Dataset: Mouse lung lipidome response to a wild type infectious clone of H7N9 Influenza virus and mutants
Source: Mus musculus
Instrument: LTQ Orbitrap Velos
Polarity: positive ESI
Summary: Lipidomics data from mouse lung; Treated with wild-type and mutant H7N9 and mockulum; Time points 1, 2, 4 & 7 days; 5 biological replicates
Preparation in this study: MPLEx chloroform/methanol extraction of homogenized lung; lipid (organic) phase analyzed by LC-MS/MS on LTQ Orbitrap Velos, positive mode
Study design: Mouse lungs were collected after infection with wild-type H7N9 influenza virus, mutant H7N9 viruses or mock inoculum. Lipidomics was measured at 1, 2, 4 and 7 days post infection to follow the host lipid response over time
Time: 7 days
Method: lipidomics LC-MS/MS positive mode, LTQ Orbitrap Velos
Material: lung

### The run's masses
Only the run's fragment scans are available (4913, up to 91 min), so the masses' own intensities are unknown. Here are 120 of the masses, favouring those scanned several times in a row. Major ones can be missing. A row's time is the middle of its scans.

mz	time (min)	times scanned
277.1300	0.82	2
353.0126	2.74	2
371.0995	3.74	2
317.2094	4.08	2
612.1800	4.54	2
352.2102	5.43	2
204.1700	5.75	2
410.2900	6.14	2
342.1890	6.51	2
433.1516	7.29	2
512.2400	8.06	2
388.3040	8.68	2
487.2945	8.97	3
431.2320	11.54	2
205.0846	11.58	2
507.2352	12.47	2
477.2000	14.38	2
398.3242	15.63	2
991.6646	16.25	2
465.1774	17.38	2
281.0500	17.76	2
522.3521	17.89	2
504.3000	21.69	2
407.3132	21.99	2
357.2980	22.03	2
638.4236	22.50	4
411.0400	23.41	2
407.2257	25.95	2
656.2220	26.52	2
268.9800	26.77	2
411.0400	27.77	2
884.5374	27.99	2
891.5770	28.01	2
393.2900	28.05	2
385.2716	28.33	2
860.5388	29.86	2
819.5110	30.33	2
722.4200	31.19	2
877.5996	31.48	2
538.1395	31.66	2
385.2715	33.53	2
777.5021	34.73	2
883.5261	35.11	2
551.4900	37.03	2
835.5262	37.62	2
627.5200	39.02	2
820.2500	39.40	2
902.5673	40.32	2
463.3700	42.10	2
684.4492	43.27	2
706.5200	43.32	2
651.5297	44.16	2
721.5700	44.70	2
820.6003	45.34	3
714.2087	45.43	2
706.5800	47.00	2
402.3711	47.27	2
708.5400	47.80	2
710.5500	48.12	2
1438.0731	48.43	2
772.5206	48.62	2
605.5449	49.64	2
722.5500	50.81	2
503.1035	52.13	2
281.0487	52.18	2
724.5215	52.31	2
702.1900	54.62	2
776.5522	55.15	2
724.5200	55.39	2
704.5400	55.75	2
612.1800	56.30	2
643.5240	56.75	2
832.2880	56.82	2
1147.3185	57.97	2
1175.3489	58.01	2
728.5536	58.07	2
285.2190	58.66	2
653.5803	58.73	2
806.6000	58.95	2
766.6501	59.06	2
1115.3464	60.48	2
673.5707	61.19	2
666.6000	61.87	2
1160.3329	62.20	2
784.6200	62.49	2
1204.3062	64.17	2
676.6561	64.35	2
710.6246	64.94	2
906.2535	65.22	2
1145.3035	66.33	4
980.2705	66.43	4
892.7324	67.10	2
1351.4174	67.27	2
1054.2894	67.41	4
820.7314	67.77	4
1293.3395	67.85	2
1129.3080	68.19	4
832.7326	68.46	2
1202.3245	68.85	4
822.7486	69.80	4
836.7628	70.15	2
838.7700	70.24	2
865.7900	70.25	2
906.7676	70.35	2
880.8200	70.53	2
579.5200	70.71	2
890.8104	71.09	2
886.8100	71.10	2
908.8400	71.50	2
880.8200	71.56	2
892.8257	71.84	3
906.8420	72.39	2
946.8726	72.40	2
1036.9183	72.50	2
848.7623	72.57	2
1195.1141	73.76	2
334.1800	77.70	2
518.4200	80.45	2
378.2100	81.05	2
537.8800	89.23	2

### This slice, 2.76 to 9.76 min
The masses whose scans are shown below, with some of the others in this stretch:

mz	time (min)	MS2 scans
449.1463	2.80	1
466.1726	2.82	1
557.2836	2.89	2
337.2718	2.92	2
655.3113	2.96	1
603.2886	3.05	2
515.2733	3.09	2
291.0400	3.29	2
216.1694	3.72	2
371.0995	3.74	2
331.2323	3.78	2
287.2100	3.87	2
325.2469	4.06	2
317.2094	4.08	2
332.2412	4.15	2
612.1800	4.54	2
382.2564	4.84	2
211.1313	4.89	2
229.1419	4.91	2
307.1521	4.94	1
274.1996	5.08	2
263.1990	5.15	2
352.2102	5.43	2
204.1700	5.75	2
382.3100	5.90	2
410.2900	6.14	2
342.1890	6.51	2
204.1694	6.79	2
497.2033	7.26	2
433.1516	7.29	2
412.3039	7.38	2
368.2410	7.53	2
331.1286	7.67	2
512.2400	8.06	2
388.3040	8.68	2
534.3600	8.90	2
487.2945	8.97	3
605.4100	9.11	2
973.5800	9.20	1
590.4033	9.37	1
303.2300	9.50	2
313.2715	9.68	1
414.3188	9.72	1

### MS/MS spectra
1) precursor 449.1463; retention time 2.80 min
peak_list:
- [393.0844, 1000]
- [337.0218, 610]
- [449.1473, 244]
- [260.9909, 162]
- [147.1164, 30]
Tentatively CC(C)(C)c1ccc(OP2(=O)OCC3(COP(=O)(O)OC3)CO2)c(C(C)(C)C)c1 (C19H30O8P2, [M+H]+).
Annotated peaks: 449.1473: C19H31O8P2+ precursor | 393.0844: C15H23O8P2+ loss of C4H8 | 337.0218: C11H15O8P2+ loss of C8H16 | 260.9909: C5H11O8P2+ loss of C14H20
Structure candidates for C19H30O8P2 [M+H]+, most likely first: CC(C)(C)c1ccc(OP2(=O)OCC3(COP(=O)(O)OC3)CO2)c(C(C)(C)C)c1 51% | none of these 49%

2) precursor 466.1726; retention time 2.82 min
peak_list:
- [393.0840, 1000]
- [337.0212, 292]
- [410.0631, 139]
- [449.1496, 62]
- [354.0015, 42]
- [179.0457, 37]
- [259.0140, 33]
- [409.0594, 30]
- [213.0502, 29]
Elutes with scan 1, and together they fit one molecule, C19H30O8P2, as [M+H]+ there and [M+NH4]+ here. So this ion is probably C19H34NO8P2+.
Annotated peaks: 393.0840: C15H23O8P2+ loss of C4H11N | 337.0212: C11H15O8P2+ loss of C8H19N

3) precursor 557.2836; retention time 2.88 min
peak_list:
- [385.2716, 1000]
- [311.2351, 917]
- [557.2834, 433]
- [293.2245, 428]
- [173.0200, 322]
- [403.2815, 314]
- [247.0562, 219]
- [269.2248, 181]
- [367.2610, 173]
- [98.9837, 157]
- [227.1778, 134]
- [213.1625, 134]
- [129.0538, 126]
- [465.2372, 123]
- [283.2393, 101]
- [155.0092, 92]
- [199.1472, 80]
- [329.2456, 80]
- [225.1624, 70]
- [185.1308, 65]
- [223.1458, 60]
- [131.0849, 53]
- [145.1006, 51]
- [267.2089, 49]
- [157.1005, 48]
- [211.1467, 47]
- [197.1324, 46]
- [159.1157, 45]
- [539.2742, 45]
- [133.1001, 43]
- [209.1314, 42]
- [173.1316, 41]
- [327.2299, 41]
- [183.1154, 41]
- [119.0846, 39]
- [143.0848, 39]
Likely the lipid LPG 22:6 (C28H45O9P, [M+H]+).
Annotated peaks: 557.2834: C28H46O9P+ precursor | 539.2742: C28H44O8P+ loss of H2O | 465.2372: C25H38O6P+ loss of C3H8O3 | 403.2815: C25H39O4+ loss of C3H7O5P | 385.2716: C25H37O3+ loss of C3H9O6P | 367.2610: C25H35O2+ | 329.2456: C22H33O2+ | 327.2299: C22H31O2+ | 311.2351: C22H31O+ | 293.2245: C22H29+ | 283.2393: C21H31+ | 269.2248: C20H29+ | 267.2089: C20H27+ | 247.0562: C6H16O8P+ | 227.1778: C17H23+ | 225.1624: C17H21+ | 223.1458: C17H19+ | 213.1625: C16H21+ | 211.1467: C16H19+ | 209.1314: C16H17+ | 199.1472: C15H19+ | 197.1324: C15H17+ | 185.1308: C14H17+ | 183.1154: C14H15+ | 173.1316: C13H17+ | 173.0200: C3H10O6P+ | 159.1157: C12H15+ | 157.1005: C12H13+ | 155.0092: C3H8O5P+ | 145.1006: C11H13+ | 133.1001: C10H13+ | 131.0849: C10H11+ | 129.0538: C6H9O3+ | 98.9837: H4O4P+

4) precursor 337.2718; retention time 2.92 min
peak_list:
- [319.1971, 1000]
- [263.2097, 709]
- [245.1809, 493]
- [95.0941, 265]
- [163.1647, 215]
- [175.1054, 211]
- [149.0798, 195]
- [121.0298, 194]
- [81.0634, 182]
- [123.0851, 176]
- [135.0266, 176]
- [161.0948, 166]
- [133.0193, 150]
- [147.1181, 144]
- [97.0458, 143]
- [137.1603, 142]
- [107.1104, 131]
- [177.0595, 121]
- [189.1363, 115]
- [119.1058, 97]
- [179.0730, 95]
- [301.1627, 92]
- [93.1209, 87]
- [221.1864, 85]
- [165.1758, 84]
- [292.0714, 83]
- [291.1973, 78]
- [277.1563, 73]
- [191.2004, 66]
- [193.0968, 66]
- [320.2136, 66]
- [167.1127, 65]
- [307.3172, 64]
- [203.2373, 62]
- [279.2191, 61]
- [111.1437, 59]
Best ion formula, uncertain: C21H37O3+. Some main peaks are unassigned, so the spectrum may be mixed.

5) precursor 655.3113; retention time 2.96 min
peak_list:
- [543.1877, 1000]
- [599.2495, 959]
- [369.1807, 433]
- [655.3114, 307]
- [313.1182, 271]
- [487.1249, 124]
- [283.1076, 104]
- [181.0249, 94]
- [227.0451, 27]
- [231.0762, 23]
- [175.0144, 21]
Neutral losses: C4H8 to 599.2495. Tentative formulas, best first: C33H53O9P2+ 0.28; C40H44N2NaO5+ 0.24.

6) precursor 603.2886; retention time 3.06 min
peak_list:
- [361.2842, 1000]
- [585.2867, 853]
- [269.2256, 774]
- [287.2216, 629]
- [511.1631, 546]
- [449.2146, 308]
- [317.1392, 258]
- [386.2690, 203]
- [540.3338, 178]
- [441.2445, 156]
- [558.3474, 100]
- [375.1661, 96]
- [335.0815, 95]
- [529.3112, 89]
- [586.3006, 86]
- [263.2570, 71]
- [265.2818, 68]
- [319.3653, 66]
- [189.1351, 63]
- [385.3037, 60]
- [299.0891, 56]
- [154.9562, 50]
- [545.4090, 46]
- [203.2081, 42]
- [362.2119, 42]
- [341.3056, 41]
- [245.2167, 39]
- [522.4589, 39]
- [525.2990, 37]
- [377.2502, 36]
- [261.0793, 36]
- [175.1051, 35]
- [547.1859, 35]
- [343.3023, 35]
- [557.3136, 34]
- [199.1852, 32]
Best ion formula, uncertain: C34H44NaO8+.
Annotated peaks: 299.0891: C17H15O5+ | 287.2216: C16H31O4+ | 269.2256: C20H29+

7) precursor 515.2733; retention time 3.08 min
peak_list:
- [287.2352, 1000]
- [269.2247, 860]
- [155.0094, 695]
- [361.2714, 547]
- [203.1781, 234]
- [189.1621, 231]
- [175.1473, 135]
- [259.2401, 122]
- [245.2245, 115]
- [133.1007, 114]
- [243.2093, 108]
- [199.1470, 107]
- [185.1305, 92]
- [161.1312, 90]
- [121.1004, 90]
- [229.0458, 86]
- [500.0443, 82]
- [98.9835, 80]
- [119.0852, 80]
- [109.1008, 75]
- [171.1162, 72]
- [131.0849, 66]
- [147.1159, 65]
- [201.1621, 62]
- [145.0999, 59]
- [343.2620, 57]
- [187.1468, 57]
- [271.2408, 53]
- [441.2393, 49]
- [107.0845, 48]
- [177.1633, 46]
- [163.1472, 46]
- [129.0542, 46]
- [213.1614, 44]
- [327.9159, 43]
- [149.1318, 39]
Best ion formula, uncertain: C26H44O8P+.
Annotated peaks: 441.2393: C23H38O6P+ loss of C3H6O2 | 361.2714: C23H37O3+ loss of C3H7O5P | 343.2620: C23H35O2+ loss of C3H9O6P | 287.2352: C20H31O+ | 271.2408: C20H31+ | 269.2247: C20H29+ | 259.2401: C19H31+ | 245.2245: C18H29+ | 243.2093: C18H27+ | 229.0458: C6H14O7P+ | 203.1781: C15H23+ | 201.1621: C15H21+ | 199.1470: C15H19+ | 189.1621: C14H21+ | 187.1468: C14H19+ | 185.1305: C14H17+ | 177.1633: C13H21+ | 175.1473: C13H19+ | 171.1162: C13H15+ | 163.1472: C12H19+ | 161.1312: C12H17+ | 155.0094: C3H8O5P+ | 147.1159: C11H15+ | 145.0999: C11H13+ | 133.1007: C10H13+ | 131.0849: C10H11+ | 129.0542: C6H9O3+ | 121.1004: C9H13+ | 119.0852: C9H11+ | 109.1008: C8H13+ | 107.0845: C8H11+ | 98.9835: H4O4P+

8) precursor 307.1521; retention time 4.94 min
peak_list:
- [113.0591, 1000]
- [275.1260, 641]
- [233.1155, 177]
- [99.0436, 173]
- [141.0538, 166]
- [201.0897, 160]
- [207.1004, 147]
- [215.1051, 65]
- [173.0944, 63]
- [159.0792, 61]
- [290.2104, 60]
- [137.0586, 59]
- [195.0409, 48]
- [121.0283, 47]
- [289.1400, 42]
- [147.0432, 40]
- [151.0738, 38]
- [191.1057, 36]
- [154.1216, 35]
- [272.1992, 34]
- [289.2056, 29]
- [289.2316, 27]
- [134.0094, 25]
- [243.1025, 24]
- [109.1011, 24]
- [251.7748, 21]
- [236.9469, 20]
Best ion formula, uncertain: C17H23O5+.
Annotated peaks: 275.1260: C16H19O4+ loss of CH4O | 233.1155: C14H17O3+ loss of C3H6O2 | 215.1051: C14H15O2+ loss of C3H8O3 | 207.1004: C12H15O3+ loss of C5H8O2 | 201.0897: C13H13O2+ loss of C4H10O3 | 173.0944: C12H13O+ loss of C5H10O4 | 159.0792: C11H11O+ loss of C6H12O4 | 147.0432: C9H7O2+ loss of C8H16O3 | 141.0538: C7H9O3+ loss of C10H14O2 | 137.0586: C8H9O2+ loss of C9H14O3 | 121.0283: C7H5O2+ loss of C10H18O3 | 113.0591: C6H9O2+ loss of C11H14O3 | 99.0436: C5H7O2+

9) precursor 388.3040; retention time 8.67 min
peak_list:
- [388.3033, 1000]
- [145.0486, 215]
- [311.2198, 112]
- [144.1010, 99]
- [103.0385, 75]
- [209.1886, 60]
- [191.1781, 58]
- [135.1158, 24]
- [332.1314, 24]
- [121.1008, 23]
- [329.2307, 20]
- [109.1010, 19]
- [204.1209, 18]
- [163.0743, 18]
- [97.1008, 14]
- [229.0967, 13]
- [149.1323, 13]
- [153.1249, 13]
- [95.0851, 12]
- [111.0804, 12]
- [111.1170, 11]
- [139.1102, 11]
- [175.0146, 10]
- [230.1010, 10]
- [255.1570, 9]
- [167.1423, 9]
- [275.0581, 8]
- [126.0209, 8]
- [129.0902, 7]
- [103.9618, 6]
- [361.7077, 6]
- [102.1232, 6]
A weak lead: CAR 14:0;O, C21H41NO5, [M+H]+.
Annotated peaks: 388.3033: C21H42NO5+ precursor | 329.2307: C18H33O5+ loss of C3H9N | 311.2198: C18H31O4+ | 209.1886: C14H25O+ loss of C7H17NO4 | 204.1209: C9H18NO4+ loss of C12H24O | 191.1781: C14H23+ | 163.0743: C10H11O2+ | 149.1323: C11H17+ | 145.0486: C6H9O4+ | 144.1010: C7H14NO2+ | 139.1102: C9H15O+ | 135.1158: C10H15+ | 121.1008: C9H13+ | 111.1170: C8H15+ | 111.0804: C7H11O+ | 109.1010: C8H13+ | 103.0385: C4H7O3+ | 97.1008: C7H13+ | 95.0851: C7H11+

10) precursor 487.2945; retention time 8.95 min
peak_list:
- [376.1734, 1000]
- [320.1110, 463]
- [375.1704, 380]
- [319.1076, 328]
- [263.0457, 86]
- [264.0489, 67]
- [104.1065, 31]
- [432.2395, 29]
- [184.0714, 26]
Best ion formula, uncertain: C29H44O4P+. Some main peaks are unassigned, so the spectrum may be mixed.

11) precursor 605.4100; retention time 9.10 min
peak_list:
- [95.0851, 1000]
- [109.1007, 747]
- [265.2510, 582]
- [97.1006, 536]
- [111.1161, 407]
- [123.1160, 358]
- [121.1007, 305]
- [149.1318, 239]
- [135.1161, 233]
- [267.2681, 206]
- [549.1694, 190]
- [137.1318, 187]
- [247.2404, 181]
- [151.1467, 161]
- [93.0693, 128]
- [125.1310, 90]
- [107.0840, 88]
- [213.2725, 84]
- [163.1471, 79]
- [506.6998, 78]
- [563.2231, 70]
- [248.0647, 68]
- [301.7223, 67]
Fragments with one fitting formula: 163.1471 C12H19+, 151.1467 C11H19+, 149.1318 C11H17+, 137.1318 C10H17+, 135.1161 C10H15+, 125.1310 C9H17+, 123.1160 C9H15+, 121.1007 C9H13+, 111.1161 C8H15+, 109.1007 C8H13+, 97.1006 C7H13+, 95.0851 C7H11+, 93.0693 C7H9+. Tentative formulas, best first: C34H57N2O7+ 0.13.

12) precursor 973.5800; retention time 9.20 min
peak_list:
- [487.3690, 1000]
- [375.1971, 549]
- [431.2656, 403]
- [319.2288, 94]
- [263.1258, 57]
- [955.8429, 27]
C58H87O8P2+; most likely C29H43O4P as [2M+H]+. No structure assigned. This ion alone may not settle the call.
Annotated peaks: 431.2656: C19H45O6P2+ | 263.1258: C15H19O4+

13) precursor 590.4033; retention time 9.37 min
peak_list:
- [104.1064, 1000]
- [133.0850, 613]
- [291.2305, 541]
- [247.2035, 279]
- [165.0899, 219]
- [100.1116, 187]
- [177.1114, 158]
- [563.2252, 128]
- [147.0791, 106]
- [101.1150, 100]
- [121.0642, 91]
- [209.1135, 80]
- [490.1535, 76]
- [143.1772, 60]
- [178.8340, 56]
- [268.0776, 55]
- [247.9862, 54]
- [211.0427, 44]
Fragments with one fitting formula: 121.0642 C8H9O+, 104.1064 C5H14NO+, 100.1116 C6H14N+. Commonly read as 104.1064 (choline), though other structures fit.

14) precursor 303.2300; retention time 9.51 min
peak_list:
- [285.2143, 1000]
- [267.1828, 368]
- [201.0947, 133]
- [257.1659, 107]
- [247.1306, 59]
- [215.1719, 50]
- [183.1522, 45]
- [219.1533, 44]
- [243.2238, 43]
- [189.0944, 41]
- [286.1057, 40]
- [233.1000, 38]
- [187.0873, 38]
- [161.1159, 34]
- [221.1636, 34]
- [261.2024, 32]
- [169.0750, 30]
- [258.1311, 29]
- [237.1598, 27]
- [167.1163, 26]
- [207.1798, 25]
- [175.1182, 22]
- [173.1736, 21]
Best ion formula, uncertain: C20H31O2+. Some main peaks are unassigned, so the spectrum may be mixed.

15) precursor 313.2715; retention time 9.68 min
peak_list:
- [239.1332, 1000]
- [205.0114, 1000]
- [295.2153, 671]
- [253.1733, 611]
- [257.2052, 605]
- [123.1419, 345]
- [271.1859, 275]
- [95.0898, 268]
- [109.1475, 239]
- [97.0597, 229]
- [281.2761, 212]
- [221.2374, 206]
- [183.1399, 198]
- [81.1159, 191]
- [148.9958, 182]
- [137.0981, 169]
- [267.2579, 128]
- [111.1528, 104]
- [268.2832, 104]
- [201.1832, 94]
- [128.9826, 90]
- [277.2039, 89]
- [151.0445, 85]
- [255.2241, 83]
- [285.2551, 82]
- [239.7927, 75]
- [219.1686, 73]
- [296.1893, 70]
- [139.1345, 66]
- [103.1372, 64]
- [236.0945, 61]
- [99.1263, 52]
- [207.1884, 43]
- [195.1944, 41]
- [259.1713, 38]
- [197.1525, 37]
Best ion formula, uncertain: C19H37O3+. Some main peaks are unassigned, so the spectrum may be mixed.

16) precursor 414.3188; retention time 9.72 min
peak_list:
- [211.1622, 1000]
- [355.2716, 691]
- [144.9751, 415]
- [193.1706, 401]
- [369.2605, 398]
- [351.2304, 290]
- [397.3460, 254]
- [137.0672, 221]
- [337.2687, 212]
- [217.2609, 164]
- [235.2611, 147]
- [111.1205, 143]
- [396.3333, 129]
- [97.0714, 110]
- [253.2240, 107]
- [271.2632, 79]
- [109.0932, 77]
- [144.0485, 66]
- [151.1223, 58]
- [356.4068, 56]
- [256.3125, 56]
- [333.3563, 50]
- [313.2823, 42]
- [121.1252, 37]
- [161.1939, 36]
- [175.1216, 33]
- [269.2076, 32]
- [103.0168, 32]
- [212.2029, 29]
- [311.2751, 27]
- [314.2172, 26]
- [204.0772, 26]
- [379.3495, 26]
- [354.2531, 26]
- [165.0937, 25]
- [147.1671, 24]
Neutral losses: C2H7N to 369.2605. Fragments with one fitting formula: 151.1223 C9H15N2+.

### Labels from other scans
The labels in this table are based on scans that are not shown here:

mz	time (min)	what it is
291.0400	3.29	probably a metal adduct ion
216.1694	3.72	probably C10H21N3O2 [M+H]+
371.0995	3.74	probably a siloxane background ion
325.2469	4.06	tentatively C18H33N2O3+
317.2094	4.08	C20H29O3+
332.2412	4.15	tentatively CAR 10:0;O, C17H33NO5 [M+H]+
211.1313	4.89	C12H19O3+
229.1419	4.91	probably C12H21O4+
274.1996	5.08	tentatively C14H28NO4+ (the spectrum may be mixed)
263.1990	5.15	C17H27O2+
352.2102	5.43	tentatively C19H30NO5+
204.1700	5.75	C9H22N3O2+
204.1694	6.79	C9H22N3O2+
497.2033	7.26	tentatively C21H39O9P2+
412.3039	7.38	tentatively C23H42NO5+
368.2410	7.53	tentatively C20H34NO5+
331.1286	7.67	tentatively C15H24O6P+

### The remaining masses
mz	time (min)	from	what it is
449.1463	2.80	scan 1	tentatively CC(C)(C)c1ccc(OP2(=O)OCC3(COP(=O)(O)OC3)CO2)c(C(C)(C)C)c1, C19H30O8P2 [M+H]+, usually a lab contaminant
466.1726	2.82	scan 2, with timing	probably [M+NH4]+ of the molecule that gives 449.1463 (C19H30O8P2), usually a lab contaminant
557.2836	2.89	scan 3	likely LPG 22:6, C28H45O9P [M+H]+
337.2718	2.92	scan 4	tentatively C21H37O3+ (the spectrum may be mixed)
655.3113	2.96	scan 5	unassigned
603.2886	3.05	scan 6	tentatively C34H44NaO8+
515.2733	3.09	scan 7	tentatively C26H44O8P+
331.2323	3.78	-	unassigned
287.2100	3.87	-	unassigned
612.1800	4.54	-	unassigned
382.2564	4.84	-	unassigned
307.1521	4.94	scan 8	tentatively C17H23O5+
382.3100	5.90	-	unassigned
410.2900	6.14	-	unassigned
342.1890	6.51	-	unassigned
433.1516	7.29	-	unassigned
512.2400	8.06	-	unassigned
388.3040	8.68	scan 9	tentatively CAR 14:0;O, C21H41NO5 [M+H]+
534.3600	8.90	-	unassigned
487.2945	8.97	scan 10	tentatively C29H44O4P+ (the spectrum may be mixed)
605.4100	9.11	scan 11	unassigned
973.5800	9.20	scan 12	probably C29H43O4P [2M+H]+
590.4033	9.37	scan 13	unassigned
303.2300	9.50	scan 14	tentatively C20H31O2+ (the spectrum may be mixed)
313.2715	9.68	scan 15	tentatively C19H37O3+ (the spectrum may be mixed)
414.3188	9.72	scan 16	unassigned

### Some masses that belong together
- At 2.80 min, 2 masses probably come from one molecule, tentatively CC(C)(C)c1ccc(OP2(=O)OCC3(COP(=O)(O)OC3)CO2)c(C(C)(C)C)c1 (C19H30O8P2), usually a lab contaminant: 449.1463 [M+H]+ and 466.1726 [M+NH4]+.